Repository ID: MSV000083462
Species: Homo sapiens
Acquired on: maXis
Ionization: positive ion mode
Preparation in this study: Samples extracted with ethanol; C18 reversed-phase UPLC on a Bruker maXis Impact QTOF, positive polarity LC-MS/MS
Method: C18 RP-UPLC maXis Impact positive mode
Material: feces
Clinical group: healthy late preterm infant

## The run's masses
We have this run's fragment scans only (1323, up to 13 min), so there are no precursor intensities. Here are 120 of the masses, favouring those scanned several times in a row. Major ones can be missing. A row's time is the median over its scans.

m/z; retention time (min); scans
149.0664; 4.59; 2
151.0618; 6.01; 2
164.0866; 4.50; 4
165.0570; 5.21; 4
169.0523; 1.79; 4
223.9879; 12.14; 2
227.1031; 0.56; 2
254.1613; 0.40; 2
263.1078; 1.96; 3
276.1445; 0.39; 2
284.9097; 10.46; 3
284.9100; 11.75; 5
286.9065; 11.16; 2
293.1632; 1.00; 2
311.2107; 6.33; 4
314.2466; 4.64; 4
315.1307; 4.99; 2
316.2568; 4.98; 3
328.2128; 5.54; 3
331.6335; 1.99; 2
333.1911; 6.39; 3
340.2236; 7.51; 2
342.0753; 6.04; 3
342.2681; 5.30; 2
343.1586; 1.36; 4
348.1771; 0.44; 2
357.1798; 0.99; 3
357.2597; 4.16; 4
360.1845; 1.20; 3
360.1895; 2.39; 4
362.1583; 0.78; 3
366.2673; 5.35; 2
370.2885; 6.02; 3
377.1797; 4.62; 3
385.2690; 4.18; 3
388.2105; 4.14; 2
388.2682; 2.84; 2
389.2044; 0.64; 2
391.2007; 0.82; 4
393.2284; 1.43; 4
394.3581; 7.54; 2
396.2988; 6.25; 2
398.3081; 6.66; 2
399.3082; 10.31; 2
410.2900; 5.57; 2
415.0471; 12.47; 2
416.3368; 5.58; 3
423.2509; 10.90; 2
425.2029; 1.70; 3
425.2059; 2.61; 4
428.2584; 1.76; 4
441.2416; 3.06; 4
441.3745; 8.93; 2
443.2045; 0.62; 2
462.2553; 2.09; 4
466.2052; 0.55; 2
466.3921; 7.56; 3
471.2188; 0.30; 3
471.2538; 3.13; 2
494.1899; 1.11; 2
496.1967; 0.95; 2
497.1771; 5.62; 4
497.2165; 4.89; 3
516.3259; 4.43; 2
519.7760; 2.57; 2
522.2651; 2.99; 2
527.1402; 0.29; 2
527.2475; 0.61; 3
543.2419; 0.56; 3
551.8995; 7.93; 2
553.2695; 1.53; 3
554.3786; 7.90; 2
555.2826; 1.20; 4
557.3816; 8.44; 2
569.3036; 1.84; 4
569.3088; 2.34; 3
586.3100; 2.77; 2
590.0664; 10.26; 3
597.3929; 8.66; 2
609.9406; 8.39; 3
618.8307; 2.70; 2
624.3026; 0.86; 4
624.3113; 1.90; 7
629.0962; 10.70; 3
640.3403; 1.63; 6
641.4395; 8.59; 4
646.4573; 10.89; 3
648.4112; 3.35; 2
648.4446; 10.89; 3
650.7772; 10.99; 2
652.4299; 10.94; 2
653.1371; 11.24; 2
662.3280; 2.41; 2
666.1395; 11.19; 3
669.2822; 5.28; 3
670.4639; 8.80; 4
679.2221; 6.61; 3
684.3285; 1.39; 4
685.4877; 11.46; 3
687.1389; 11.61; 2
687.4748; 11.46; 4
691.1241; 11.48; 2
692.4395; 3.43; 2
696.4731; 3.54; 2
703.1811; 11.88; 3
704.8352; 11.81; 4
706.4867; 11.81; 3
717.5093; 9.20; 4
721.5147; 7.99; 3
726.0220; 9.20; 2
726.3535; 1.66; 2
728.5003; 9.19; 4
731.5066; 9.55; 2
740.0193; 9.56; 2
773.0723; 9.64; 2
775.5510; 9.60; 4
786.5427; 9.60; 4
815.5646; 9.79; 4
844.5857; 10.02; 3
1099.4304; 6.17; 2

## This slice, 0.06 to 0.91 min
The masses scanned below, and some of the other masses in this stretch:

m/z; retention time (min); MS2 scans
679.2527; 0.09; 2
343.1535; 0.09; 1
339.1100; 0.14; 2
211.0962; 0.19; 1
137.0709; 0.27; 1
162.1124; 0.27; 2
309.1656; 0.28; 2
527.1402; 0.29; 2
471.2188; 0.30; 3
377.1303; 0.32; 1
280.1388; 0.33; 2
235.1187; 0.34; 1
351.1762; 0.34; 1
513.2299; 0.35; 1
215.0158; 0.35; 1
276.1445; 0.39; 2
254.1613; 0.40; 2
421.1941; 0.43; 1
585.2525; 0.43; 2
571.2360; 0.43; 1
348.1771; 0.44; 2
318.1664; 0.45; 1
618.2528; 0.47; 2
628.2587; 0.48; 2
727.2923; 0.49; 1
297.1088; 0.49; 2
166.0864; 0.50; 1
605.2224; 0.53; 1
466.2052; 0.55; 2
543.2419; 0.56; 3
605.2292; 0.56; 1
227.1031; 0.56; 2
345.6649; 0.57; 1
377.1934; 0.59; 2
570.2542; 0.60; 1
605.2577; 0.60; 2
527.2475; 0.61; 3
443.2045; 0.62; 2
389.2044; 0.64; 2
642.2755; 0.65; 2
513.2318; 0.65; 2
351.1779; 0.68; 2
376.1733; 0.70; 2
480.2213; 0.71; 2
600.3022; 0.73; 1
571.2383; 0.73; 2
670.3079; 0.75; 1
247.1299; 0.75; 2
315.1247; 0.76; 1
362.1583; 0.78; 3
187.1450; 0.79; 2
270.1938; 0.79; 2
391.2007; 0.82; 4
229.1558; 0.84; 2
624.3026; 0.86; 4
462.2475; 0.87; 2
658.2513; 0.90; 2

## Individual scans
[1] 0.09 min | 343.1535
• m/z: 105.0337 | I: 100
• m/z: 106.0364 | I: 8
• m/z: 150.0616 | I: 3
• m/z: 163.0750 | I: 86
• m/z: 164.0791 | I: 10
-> [M+H]+ of C20H22O5; best candidate, uncertain: Di(propylene glycol) dibenzoate, CC(COCC(C)OC(=O)c1ccccc1)OC(=O)c1ccccc1. Class: Benzene and substituted derivatives.
Peaks: 105.0337 = C7H5O+ | 163.0750 = C10H11O2+
Chance of each structure for C20H22O5 [M+H]+: 60% Di(propylene glycol) dibenzoate, CC(COCC(C)OC(=O)c1ccccc1)OC(=O)c1ccccc1 | 11% 2-(2-benzoyloxypropoxy)propyl benzoate, CC(COC(=O)c1ccccc1)OCC(C)OC(=O)c1ccccc1 | 10% 3-(3-benzoyloxypropoxy)propyl benzoate, O=C(OCCCOCCCOC(=O)c1ccccc1)c1ccccc1 | 9% 2-(1-benzoyloxypropan-2-yloxy)propyl benzoate, CC(COC(=O)c1ccccc1)OC(C)COC(=O)c1ccccc1 | 10% none of these

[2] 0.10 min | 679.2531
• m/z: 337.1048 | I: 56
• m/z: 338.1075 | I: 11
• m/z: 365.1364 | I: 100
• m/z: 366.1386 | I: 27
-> Formula candidates: C33H44O13P+, score 0.17.

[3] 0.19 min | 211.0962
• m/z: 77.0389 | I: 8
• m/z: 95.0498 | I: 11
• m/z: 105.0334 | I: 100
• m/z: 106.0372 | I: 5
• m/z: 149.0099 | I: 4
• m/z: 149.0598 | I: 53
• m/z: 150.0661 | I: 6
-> Likely 2-(2-Hydroxyethoxy)ethyl benzoate, O=C(OCCOCCO)c1ccccc1 (C11H14O4, [M+H]+). Class: Benzene and substituted derivatives.
Peaks: 77.0389 = C6H5+ phenyl | 95.0498 = C6H7O+ | 105.0334 = C7H5O+ benzoyl | 149.0598 = C9H9O2+ (*CCOC(=O)c1ccccc1)
Chance of each structure for C11H14O4 [M+H]+: 75% 2-(2-Hydroxyethoxy)ethyl benzoate, O=C(OCCOCCO)c1ccccc1 | 25% none of these

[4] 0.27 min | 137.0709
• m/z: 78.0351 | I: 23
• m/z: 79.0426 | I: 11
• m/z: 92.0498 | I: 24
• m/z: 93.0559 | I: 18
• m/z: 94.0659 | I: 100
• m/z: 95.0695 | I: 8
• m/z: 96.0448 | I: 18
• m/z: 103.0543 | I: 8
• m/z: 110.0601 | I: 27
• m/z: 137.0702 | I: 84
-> Putatively 1-Methylnicotinamide (C7H9N2O, [M]+): C[n+]1cccc(C(N)=O)c1. Compound class: Organoheterocyclic compounds > Pyridines and derivatives.
Peaks: 78.0351 = C5H4N+ (C2H5NO lost) | 92.0498 = C6H6N+ (CH3NO lost) | 94.0659 = C6H8N+ (HNCO lost) | 96.0448 = C5H6NO+ (C2H3N lost) | 110.0601 = C6H8NO+ (HCN lost) | 137.0702 = C7H9N2O+ precursor

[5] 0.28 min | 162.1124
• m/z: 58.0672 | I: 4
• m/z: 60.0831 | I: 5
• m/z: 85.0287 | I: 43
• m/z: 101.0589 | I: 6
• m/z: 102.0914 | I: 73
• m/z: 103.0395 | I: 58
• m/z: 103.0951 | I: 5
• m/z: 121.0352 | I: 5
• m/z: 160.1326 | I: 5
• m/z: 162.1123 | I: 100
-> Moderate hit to Carnitine, C[N+](C)(C)CC(O)CC(=O)[O-]; C7H15NO3 as [M+H]+. The formula is firmer than the structure. Compound class: Organic nitrogen compounds > Organonitrogen compounds.
Peaks: 58.0672 = C3H8N+ | 85.0287 = C4H5O2+ | 102.0914 = C5H12NO+ (C2H4O2 lost) | 103.0395 = C4H7O3+ (C3H9N lost) | 162.1123 = C7H16NO3+ precursor

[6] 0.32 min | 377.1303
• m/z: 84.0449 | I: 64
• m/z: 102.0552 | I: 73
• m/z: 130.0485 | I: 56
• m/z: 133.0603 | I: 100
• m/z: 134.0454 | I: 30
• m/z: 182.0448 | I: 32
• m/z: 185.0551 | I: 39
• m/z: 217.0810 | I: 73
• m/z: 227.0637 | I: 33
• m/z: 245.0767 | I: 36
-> [M+H]+ of C13H20N4O9; a weak lead is Asp-Glu-Asn, NC(=O)CC(NC(=O)C(CCC(=O)O)NC(=O)C(N)CC(=O)O)C(=O)O or something close to it.
Peaks: 84.0449 = C4H6NO+ | 102.0552 = C4H8NO2+ | 133.0603 = C4H9N2O3+ | 134.0454 = C4H8NO4+ | 182.0448 = C8H8NO4+ | 185.0551 = C7H9N2O4+ | 227.0637 = C4H11N4O7+ | 245.0767 = C9H13N2O6+

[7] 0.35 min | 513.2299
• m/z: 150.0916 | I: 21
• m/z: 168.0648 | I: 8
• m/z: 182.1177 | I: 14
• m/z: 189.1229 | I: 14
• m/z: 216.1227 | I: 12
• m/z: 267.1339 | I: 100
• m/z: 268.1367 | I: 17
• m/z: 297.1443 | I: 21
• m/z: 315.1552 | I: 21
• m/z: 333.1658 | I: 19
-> Formula candidates: C20H37N2O13+, score 0.30. Precursor loses C6H12O6 to 333.1658, C12H20O10 to 189.1229.

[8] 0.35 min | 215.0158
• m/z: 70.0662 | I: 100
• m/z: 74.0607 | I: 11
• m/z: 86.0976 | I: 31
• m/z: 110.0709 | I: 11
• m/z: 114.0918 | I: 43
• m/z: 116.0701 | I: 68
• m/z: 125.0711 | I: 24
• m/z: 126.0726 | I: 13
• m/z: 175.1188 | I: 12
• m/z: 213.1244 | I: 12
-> Unassigned.

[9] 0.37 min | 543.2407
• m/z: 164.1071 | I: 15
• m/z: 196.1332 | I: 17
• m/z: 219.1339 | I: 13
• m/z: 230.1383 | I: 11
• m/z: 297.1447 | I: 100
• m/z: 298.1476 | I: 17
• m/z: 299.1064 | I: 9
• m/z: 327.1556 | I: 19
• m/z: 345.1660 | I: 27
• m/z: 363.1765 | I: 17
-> Tentative composition C21H39N2O14+.
Peaks: 164.1071 = C10H14NO+ | 196.1332 = C11H18NO2+ | 219.1339 = C9H19N2O4+ | 230.1383 = C11H20NO4+ | 297.1447 = C14H21N2O5+ | 299.1064 = C9H19N2O9+ | 345.1660 = C15H25N2O7+ | 363.1765 = C15H27N2O8+

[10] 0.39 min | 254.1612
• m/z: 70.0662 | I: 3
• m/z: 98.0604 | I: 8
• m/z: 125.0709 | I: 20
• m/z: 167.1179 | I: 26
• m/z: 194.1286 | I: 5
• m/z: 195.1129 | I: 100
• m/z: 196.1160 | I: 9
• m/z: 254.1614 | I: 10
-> [M+H]+ of C11H19N5O2; a weak lead is Verpacamide A, NC(N)=NCCCC1NC(=O)C2CCCN2C1=O or something close to it. Class: Carboxylic acids and derivatives.
Peaks: 98.0604 = C5H8NO+ | 125.0709 = C6H9N2O+ | 167.1179 = C9H15N2O+ (C2H5N3O lost) | 194.1286 = C10H16N3O+ (CH4N2O lost) | 195.1129 = C10H15N2O2+ (CH5N3 lost) | 254.1614 = C11H20N5O2+ precursor

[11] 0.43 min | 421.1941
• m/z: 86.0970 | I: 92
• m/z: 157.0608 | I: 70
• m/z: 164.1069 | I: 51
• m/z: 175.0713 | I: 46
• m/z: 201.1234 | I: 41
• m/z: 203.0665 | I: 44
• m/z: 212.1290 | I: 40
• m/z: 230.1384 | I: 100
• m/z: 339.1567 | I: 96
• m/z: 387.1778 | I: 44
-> Ion C16H29N4O9+, likely [M+H]+ of C16H28N4O9; structure open. Class: Polypeptides.
Peaks: 86.0970 = C5H12N+ | 157.0608 = C6H9N2O3+ | 164.1069 = C10H14NO+ | 175.0713 = C6H11N2O4+ | 201.1234 = C9H17N2O3+ | 203.0665 = C7H11N2O5+ | 212.1290 = C11H18NO3+ | 230.1384 = C11H20NO4+

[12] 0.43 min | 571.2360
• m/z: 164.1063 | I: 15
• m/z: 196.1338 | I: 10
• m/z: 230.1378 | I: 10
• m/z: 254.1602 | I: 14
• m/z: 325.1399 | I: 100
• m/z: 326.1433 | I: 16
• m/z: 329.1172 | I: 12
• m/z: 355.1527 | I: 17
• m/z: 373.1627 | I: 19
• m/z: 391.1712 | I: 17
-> Formula candidates: C22H39N2O15+, score 0.27. Precursor loses C6H12O6 to 391.1712.

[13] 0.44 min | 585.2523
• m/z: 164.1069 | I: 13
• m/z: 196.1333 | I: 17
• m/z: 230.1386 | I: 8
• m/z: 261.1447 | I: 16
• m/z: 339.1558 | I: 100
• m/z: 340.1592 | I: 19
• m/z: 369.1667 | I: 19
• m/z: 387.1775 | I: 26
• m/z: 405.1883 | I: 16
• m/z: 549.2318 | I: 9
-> Formula candidates: C23H41N2O15+, score 0.16. Precursor loses C6H12O6 to 405.1883, C12H20O10 to 261.1447.

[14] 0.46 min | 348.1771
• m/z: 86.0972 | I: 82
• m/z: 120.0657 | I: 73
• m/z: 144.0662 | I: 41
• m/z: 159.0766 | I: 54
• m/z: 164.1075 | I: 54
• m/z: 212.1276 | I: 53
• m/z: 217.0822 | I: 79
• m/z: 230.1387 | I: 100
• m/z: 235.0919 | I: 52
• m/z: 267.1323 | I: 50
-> Ion C14H26N3O7+, likely [M+H]+ of C14H25N3O7; structure open.
Peaks: 86.0972 = C5H12N+ | 120.0657 = C4H10NO3+ | 144.0662 = C6H10NO3+ | 159.0766 = C6H11N2O3+ | 164.1075 = C10H14NO+ | 212.1276 = C11H18NO3+ | 217.0822 = C8H13N2O5+ | 230.1387 = C11H20NO4+ | 235.0919 = C8H15N2O6+

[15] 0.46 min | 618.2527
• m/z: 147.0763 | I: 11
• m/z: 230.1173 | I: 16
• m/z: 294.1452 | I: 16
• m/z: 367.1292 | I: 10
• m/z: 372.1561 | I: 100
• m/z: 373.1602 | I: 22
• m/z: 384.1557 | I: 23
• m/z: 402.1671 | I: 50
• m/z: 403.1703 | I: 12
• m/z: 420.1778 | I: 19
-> Tentative composition C26H40N3O14+.
Peaks: 147.0763 = C5H11N2O3+ | 230.1173 = C14H16NO2+ | 294.1452 = C14H20N3O4+

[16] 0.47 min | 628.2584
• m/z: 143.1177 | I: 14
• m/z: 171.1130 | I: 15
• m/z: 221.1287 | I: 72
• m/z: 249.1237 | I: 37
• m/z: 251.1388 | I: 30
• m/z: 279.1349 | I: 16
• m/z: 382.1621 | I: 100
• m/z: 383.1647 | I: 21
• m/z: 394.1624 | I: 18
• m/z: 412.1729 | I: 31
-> Formula candidates: C24H42N3O16+, score 0.23.

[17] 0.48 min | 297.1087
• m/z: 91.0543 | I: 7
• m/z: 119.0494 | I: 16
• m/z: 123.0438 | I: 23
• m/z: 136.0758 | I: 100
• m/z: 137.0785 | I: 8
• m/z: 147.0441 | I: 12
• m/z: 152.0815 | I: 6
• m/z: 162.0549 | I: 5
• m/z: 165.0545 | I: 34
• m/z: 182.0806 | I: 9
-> [M+H]+ of C13H16N2O6; best candidate, uncertain: NC(CC(=O)NC(Cc1ccc(O)cc1)C(=O)O)C(=O)O.
Peaks: 91.0543 = C7H7+ | 119.0494 = C8H7O+ | 123.0438 = C7H7O2+ | 136.0758 = C8H10NO+ | 147.0441 = C9H7O2+ | 162.0549 = C9H8NO2+ | 165.0545 = C9H9O3+ | 182.0806 = C9H12NO3+
Chance of each structure for C13H16N2O6 [M+H]+: 61% NC(CC(=O)NC(Cc1ccc(O)cc1)C(=O)O)C(=O)O | 12% Aspartyltyrosine, NC(CC(=O)O)C(=O)NC(Cc1ccc(O)cc1)C(=O)O | 3% NC(CC(=O)OC(=O)C(N)Cc1ccc(O)cc1)C(=O)O | 24% none of these

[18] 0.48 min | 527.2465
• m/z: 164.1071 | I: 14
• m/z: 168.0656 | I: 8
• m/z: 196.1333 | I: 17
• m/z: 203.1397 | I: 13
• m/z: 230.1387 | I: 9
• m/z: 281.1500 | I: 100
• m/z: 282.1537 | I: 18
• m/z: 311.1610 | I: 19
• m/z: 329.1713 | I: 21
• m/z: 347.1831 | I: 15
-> Ion C21H39N2O13+, likely [M+H]+ of C21H38N2O13; structure open. A better scan would help confirm this.
Peaks: 164.1071 = C10H14NO+ | 168.0656 = C8H10NO3+ | 196.1333 = C11H18NO2+ | 203.1397 = C9H19N2O3+ | 230.1387 = C11H20NO4+ | 281.1500 = C14H21N2O4+ | 329.1713 = C15H25N2O6+ | 347.1831 = C15H27N2O7+

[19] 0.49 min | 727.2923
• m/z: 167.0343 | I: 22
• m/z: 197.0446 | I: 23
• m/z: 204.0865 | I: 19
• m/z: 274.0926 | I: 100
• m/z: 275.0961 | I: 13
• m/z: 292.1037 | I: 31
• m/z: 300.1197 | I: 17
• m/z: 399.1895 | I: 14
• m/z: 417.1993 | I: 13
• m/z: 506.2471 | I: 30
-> Not annotated.

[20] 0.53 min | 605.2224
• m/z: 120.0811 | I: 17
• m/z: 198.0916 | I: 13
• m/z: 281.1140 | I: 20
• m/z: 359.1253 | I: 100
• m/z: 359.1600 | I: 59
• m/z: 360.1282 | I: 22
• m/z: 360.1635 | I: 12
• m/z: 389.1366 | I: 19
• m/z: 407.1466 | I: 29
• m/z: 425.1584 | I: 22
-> Ion C25H37N2O15+, likely [M+H]+ of C25H36N2O15; structure open.
Peaks: 120.0811 = C8H10N+ | 198.0916 = C13H12NO+ | 281.1140 = C13H17N2O5+ | 425.1584 = C19H25N2O9+
Chance of each structure for C25H36N2O15 [M+H]+: 12% O=C(O)CC(NC(=O)C(Cc1ccccc1)NCC1(O)OCC(O)C(OC2OC(CO)C(O)C(O)C2O)C1O)C(=O)O (in silico) | 88% none of these

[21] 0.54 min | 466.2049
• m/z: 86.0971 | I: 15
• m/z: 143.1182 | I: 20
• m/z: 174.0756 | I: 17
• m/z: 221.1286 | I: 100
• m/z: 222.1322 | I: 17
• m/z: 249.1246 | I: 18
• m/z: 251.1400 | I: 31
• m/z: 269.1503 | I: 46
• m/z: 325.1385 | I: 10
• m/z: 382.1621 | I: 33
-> Tentative composition C18H32N3O11+.
Peaks: 86.0971 = C5H12N+ | 143.1182 = C7H15N2O+ | 174.0756 = C7H12NO4+ | 221.1286 = C12H17N2O2+ | 249.1246 = C13H17N2O3+ | 251.1400 = C13H19N2O3+ | 269.1503 = C13H21N2O4+ | 325.1385 = C15H21N2O6+ | 382.1621 = C17H24N3O7+

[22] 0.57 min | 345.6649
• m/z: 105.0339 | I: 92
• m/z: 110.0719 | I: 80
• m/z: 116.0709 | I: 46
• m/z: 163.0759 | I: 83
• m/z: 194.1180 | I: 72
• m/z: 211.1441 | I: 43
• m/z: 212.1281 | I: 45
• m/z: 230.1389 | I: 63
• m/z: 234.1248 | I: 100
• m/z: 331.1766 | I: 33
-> Small ions: 116.0709 C5H10NO2+.

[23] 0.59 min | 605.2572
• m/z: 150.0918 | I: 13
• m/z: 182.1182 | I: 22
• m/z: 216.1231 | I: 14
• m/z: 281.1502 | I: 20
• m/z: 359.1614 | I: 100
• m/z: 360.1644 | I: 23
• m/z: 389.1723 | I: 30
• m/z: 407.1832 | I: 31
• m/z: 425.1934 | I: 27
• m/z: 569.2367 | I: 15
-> Ion C26H41N2O14+, likely [M+H]+ of C26H40N2O14; structure open.
Peaks: 150.0918 = C9H12NO+ | 182.1182 = C10H16NO2+ | 216.1231 = C10H18NO4+ | 281.1502 = C14H21N2O4+ | 425.1934 = C20H29N2O8+ | 569.2367 = C26H37N2O12+ (2 H2O lost)
Chance of each structure for C26H40N2O14 [M+H]+: 13% CC(C)C(NCC1(O)OCC(O)C(OC2OC(CO)C(O)C(O)C2O)C1O)C(=O)NC(Cc1ccc(O)cc1)C(=O)O (in silico) | 4% CC(C)C(NCC(=O)C(O)C(OC1OC(CO)C(O)C(O)C1O)C(O)CO)C(=O)NC(Cc1ccc(O)cc1)C(=O)O (in silico) | 83% none of these

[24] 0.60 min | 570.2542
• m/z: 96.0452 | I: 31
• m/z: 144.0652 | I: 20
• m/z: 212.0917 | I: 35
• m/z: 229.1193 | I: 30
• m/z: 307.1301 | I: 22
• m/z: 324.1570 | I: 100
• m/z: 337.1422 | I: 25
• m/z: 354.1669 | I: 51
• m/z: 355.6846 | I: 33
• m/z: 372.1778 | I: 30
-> Not annotated.

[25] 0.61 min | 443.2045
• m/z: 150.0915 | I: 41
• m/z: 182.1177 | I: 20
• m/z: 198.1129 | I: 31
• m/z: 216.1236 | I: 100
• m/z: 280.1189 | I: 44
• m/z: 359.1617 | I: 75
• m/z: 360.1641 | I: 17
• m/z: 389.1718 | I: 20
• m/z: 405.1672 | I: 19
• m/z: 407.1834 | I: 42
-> Ion C20H31N2O9+, likely [M+H]+ of C20H30N2O9; structure open. Class: Carboxylic acids and derivatives.
Peaks: 150.0915 = C9H12NO+ | 182.1177 = C10H16NO2+ | 198.1129 = C10H16NO3+ | 216.1236 = C10H18NO4+ | 280.1189 = C14H18NO5+ | 359.1617 = C19H23N2O5+ | 389.1718 = C20H25N2O6+ (3 H2O lost) | 407.1834 = C20H27N2O7+ (2 H2O lost)
Chance of each structure for C20H30N2O9 [M+H]+: 19% CC(C)C(NCC1(O)OCC(O)C(O)C1O)C(=O)NC(Cc1ccc(O)cc1)C(=O)O | 5% CC(C)C(NCC(=O)C(O)C(O)C(O)CO)C(=O)NC(Cc1ccc(O)cc1)C(=O)O (in silico) | 76% none of these

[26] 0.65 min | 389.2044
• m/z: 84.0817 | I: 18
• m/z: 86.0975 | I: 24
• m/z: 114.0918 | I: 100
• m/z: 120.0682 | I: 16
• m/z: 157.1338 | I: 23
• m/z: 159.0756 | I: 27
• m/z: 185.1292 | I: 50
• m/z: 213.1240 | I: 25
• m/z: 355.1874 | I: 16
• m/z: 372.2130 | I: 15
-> Ion C16H29N4O7+, likely [M+H]+ of C16H28N4O7; structure open.
Peaks: 84.0817 = C5H10N+ | 86.0975 = C5H12N+ | 114.0918 = C6H12NO+ | 157.1338 = C8H17N2O+ | 159.0756 = C6H11N2O3+ | 185.1292 = C9H17N2O2+ | 213.1240 = C10H17N2O3+

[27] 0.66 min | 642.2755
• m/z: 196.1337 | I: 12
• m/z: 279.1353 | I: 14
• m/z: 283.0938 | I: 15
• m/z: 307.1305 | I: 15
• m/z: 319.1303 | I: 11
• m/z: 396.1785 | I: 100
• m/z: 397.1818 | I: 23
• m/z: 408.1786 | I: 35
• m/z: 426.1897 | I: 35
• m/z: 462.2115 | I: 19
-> Formula candidates: C28H45NNaO14+, score 0.09. Precursor loses C6H12O6 to 462.2115.

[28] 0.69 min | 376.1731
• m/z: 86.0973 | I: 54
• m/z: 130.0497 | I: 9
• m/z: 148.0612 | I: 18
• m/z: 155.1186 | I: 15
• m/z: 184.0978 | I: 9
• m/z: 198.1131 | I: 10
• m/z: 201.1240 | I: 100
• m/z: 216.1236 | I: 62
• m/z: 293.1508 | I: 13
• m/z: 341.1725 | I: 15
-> Ion C15H26N3O8+, likely [M+H]+ of C15H25N3O8; structure open.
Peaks: 86.0973 = C5H12N+ | 130.0497 = C5H8NO3+ | 148.0612 = C5H10NO4+ | 155.1186 = C8H15N2O+ | 184.0978 = C9H14NO3+ | 198.1131 = C10H16NO3+ | 201.1240 = C9H17N2O3+ | 216.1236 = C10H18NO4+
Chance of each structure for C15H25N3O8 [M+H]+: 11% Asp-Ile-Glu, CCC(C)C(NC(=O)C(N)CC(=O)O)C(=O)NC(CCC(=O)O)C(=O)O | 9% Asp-Leu-Glu, CC(C)CC(NC(=O)C(N)CC(=O)O)C(=O)NC(CCC(=O)O)C(=O)O | 4% CC(C)CC(NC(=O)CC(N)C(=O)O)C(=O)NC(CCC(=O)O)C(=O)O (in silico) | 76% none of these

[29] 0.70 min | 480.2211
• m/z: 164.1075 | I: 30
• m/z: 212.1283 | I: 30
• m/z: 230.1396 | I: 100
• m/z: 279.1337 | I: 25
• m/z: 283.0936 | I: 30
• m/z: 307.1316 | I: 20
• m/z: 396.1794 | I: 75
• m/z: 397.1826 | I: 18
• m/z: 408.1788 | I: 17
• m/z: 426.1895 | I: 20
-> Ion C19H34N3O11+, likely [M+H]+ of C19H33N3O11; structure open.
Peaks: 164.1075 = C10H14NO+ | 212.1283 = C11H18NO3+ | 230.1396 = C11H20NO4+ | 396.1794 = C18H26N3O7+ | 408.1788 = C19H26N3O7+ | 426.1895 = C19H28N3O8+ (3 H2O lost)

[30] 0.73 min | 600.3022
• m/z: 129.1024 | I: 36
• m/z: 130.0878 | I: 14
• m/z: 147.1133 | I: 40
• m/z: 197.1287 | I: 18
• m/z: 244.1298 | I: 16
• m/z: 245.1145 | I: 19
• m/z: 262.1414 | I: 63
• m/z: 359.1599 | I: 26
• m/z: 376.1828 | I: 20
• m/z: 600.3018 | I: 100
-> Ion C25H42N7O10+, likely [M+H]+ of C25H41N7O10; structure open. Class: Peptidomimetics. A better scan would help confirm this.
Peaks: 129.1024 = C6H13N2O+ | 130.0878 = C6H12NO2+ | 147.1133 = C6H15N2O2+ | 197.1287 = C10H17N2O2+ | 600.3018 = C25H42N7O10+ precursor
Chance of each structure for C25H41N7O10 [M+H]+: 13% CCC(C)C(NC(=O)C1CCC(=O)N1)C(=O)NC(CC(=O)O)C(=O)NC(CC(N)=O)C(=O)NC(CCCCN)C(=O)O (in silico) | 87% none of these

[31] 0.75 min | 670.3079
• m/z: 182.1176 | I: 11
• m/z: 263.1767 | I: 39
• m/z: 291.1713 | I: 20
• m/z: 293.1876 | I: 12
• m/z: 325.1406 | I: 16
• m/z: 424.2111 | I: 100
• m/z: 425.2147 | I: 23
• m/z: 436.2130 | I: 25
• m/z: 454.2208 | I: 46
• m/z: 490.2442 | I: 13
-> Formula candidates: C32H48NO14+, score 0.60. If C32H48NO14+: assigned ions: 490.2442 C26H36NO8+, 182.1176 C10H16NO2+. Precursor loses C6H12O6 to 490.2442.

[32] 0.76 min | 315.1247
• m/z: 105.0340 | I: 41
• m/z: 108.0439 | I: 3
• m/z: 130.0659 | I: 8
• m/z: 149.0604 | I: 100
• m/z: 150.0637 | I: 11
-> [M+H]+ of C18H18O5; probably Diethylene glycol dibenzoate, O=C(OCCOCCOC(=O)c1ccccc1)c1ccccc1 or a near isomer.
Peaks: 105.0340 = C7H5O+ | 149.0604 = C9H9O2+
Chance of each structure for C18H18O5 [M+H]+: 48% Diethylene glycol dibenzoate, O=C(OCCOCCOC(=O)c1ccccc1)c1ccccc1 | 52% none of these

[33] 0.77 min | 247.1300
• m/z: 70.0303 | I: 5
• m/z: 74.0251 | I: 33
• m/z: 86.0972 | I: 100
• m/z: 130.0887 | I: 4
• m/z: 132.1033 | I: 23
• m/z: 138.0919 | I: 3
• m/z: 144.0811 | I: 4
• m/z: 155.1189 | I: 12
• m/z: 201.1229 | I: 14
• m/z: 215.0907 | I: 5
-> Ion C10H19N2O5+, likely [M+H]+ of C10H18N2O5; structure open.
Peaks: 70.0303 = C3H4NO+ | 74.0251 = C2H4NO2+ | 86.0972 = C5H12N+ | 132.1033 = C6H14NO2+ | 155.1189 = C8H15N2O+ (C2H4O4 lost) | 201.1229 = C9H17N2O3+ (CH2O2 lost)
Chance of each structure for C10H18N2O5 [M+H]+: 45% beta-Aspartylleucine, CC(C)CC(NC(=O)CC(N)C(=O)O)C(=O)O | 55% none of these

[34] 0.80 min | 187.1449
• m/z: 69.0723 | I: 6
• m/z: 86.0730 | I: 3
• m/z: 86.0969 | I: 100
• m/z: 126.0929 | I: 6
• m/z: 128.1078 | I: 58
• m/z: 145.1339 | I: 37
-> Putatively N-(5-acetamidopentyl)acetamide (C9H18N2O2, [M+H]+): CC(=O)NCCCCCNC(C)=O. Class: Organic acids and derivatives / Carboxylic acids and derivatives.
Peaks: 86.0969 = C5H12N+ | 128.1078 = C7H14NO+ (*CCCCCNC(C)=O) | 145.1339 = C7H17N2O+ (C2H2O lost)

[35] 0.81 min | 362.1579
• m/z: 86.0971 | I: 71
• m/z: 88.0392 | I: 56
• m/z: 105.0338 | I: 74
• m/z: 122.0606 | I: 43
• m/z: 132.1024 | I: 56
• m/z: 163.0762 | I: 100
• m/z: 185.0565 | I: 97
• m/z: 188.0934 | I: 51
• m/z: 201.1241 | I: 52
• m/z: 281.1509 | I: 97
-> Ion C14H24N3O8+, likely [M+H]+ of C14H23N3O8; structure open. A better scan would help confirm this.
Peaks: 86.0971 = C5H12N+ | 88.0392 = C3H6NO2+ | 105.0338 = C7H5O+ | 122.0606 = C7H8NO+ | 132.1024 = C6H14NO2+ | 163.0762 = C10H11O2+ | 185.0565 = C7H9N2O4+ | 188.0934 = C8H14NO4+ | 201.1241 = C9H17N2O3+
Chance of each structure for C14H23N3O8 [M+H]+: 9% Asp-Asp-Ile, CCC(C)C(NC(=O)C(CC(=O)O)NC(=O)C(N)CC(=O)O)C(=O)O | 8% Asp-Asp-Leu, CC(C)CC(NC(=O)C(CC(=O)O)NC(=O)C(N)CC(=O)O)C(=O)O | 83% none of these

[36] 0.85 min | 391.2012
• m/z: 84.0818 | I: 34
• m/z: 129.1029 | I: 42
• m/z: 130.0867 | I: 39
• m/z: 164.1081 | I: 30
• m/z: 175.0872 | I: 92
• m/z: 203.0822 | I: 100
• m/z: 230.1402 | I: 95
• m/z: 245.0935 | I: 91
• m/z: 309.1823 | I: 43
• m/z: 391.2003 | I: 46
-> Ion C19H27N4O5+, likely [M+H]+ of C19H26N4O5; structure open.
Peaks: 84.0818 = C5H10N+ | 129.1029 = C6H13N2O+ | 130.0867 = C6H12NO2+ | 164.1081 = C10H14NO+ | 175.0872 = C10H11N2O+ | 203.0822 = C11H11N2O2+ | 230.1402 = C11H20NO4+ | 245.0935 = C13H13N2O3+ | 309.1823 = C16H25N2O4+ (C3H2N2O lost) | 391.2003 = C19H27N4O5+ precursor
Chance of each structure for C19H26N4O5 [M+H]+: 15% NCCCCC(NC(=O)CC1NC(=O)C(Cc2ccccc2)NC1=O)C(=O)O (in silico) | 85% none of these

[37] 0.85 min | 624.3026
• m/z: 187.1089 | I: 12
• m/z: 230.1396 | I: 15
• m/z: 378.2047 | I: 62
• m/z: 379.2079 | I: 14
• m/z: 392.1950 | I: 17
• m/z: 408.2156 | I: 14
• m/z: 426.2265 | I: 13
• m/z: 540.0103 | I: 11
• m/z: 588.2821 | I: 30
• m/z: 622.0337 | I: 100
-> Precursor loses 2 H2O to 588.2821.

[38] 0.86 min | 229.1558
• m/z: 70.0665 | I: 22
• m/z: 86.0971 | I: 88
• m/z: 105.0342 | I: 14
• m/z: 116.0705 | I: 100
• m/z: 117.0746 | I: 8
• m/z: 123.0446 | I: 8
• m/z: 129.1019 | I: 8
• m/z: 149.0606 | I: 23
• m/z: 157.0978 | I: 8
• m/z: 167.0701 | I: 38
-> Ion C11H21N2O3+, likely [M+H]+ of C11H20N2O3; structure open. Class: Carboxylic acids and derivatives.
Peaks: 70.0665 = C4H8N+ | 86.0971 = C5H12N+ | 105.0342 = C7H5O+ | 116.0705 = C5H10NO2+ | 123.0446 = C7H7O2+ | 129.1019 = C6H13N2O+ | 157.0978 = C7H13N2O2+ (C4H8O lost)
Chance of each structure for C11H20N2O3 [M+H]+: 9% Leucylproline, CC(C)CC(N)C(=O)N1CCCC1C(=O)O | 7% H-Ile-Pro-OH, CCC(C)C(N)C(=O)N1CCCC1C(=O)O | 84% none of these

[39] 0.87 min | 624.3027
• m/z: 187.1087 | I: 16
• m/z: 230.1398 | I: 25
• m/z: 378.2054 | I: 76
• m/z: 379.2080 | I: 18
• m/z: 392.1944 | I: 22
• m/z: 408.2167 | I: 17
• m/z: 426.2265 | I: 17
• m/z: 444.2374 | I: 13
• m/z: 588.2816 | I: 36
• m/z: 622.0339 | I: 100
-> Precursor loses 2 H2O to 588.2816, C6H12O6 to 444.2374.

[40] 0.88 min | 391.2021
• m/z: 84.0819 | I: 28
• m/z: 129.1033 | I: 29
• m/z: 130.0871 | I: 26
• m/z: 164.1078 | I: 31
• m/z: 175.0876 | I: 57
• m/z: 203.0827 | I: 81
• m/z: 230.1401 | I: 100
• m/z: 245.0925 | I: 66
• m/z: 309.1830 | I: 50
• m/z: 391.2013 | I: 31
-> Ion C19H27N4O5+, likely [M+H]+ of C19H26N4O5; structure open.
Peaks: 84.0819 = C5H10N+ | 129.1033 = C6H13N2O+ | 130.0871 = C6H12NO2+ | 164.1078 = C10H14NO+ | 175.0876 = C10H11N2O+ | 203.0827 = C11H11N2O2+ | 230.1401 = C11H20NO4+ | 245.0925 = C13H13N2O3+ | 309.1830 = C16H25N2O4+ (C3H2N2O lost) | 391.2013 = C19H27N4O5+ precursor
Chance of each structure for C19H26N4O5 [M+H]+: 15% NCCCCC(NC(=O)CC1NC(=O)C(Cc2ccccc2)NC1=O)C(=O)O (in silico) | 85% none of these

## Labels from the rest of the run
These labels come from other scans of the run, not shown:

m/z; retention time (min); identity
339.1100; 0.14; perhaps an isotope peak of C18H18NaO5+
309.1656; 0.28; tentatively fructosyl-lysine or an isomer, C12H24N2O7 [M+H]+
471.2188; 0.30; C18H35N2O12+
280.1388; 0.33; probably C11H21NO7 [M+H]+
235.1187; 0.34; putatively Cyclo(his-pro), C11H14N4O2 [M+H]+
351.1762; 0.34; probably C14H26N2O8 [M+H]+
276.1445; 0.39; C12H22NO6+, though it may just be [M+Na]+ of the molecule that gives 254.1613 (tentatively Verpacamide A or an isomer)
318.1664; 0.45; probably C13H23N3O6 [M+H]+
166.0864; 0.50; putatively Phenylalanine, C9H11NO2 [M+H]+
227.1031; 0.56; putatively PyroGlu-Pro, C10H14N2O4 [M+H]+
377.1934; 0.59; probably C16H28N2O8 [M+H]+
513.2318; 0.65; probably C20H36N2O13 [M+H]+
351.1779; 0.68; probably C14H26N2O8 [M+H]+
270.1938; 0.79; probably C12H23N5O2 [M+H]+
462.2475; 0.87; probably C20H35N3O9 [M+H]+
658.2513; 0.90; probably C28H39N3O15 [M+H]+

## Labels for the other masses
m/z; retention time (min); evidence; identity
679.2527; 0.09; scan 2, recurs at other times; not assigned (perhaps background, or a peak's tail)
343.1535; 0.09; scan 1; tentatively Di(propylene glycol) dibenzoate, C20H22O5 [M+H]+, usually a lab contaminant
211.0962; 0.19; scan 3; likely 2-(2-Hydroxyethoxy)ethyl benzoate, C11H14O4 [M+H]+, usually a lab contaminant
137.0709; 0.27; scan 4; putatively 1-Methylnicotinamide, C7H9N2O [M]+
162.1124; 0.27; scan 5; tentatively Carnitine or an isomer, C7H15NO3 [M+H]+
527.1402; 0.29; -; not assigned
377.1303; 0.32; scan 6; tentatively Asp-Glu-Asn or an isomer, C13H20N4O9 [M+H]+
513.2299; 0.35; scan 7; not assigned
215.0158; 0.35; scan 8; not assigned
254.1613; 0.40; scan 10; tentatively Verpacamide A or an isomer, C11H19N5O2 [M+H]+
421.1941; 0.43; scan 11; probably C16H28N4O9 [M+H]+
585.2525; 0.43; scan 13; not assigned
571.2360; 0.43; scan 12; not assigned
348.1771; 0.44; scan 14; probably C14H25N3O7 [M+H]+
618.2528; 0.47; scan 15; tentatively C26H40N3O14+
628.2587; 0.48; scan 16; not assigned
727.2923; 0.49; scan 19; not assigned
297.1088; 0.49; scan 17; tentatively NC(CC(=O)NC(Cc1ccc(O)cc1)C(=O)O)C(=O)O, C13H16N2O6 [M+H]+
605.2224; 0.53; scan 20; probably C25H36N2O15 [M+H]+
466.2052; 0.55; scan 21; tentatively C18H32N3O11+
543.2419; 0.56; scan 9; tentatively C21H39N2O14+
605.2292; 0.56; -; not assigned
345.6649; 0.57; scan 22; not assigned
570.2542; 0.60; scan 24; not assigned
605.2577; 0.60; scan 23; probably C26H40N2O14 [M+H]+
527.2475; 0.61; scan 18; probably C21H38N2O13 [M+H]+
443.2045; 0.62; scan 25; probably C20H30N2O9 [M+H]+
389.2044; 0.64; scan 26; probably C16H28N4O7 [M+H]+
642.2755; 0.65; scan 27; not assigned
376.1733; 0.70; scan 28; probably C15H25N3O8 [M+H]+
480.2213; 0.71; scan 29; probably C19H33N3O11 [M+H]+
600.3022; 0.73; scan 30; probably C25H41N7O10 [M+H]+
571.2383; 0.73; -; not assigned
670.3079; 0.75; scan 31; not assigned
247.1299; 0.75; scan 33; probably C10H18N2O5 [M+H]+
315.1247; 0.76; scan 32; likely Diethylene glycol dibenzoate or an isomer, C18H18O5 [M+H]+, usually a lab contaminant
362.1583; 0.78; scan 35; probably C14H23N3O8 [M+H]+
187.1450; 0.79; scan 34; putatively N-(5-acetamidopentyl)acetamide, C9H18N2O2 [M+H]+
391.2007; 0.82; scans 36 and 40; probably C19H26N4O5 [M+H]+
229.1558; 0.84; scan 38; probably C11H20N2O3 [M+H]+
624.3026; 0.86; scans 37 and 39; not assigned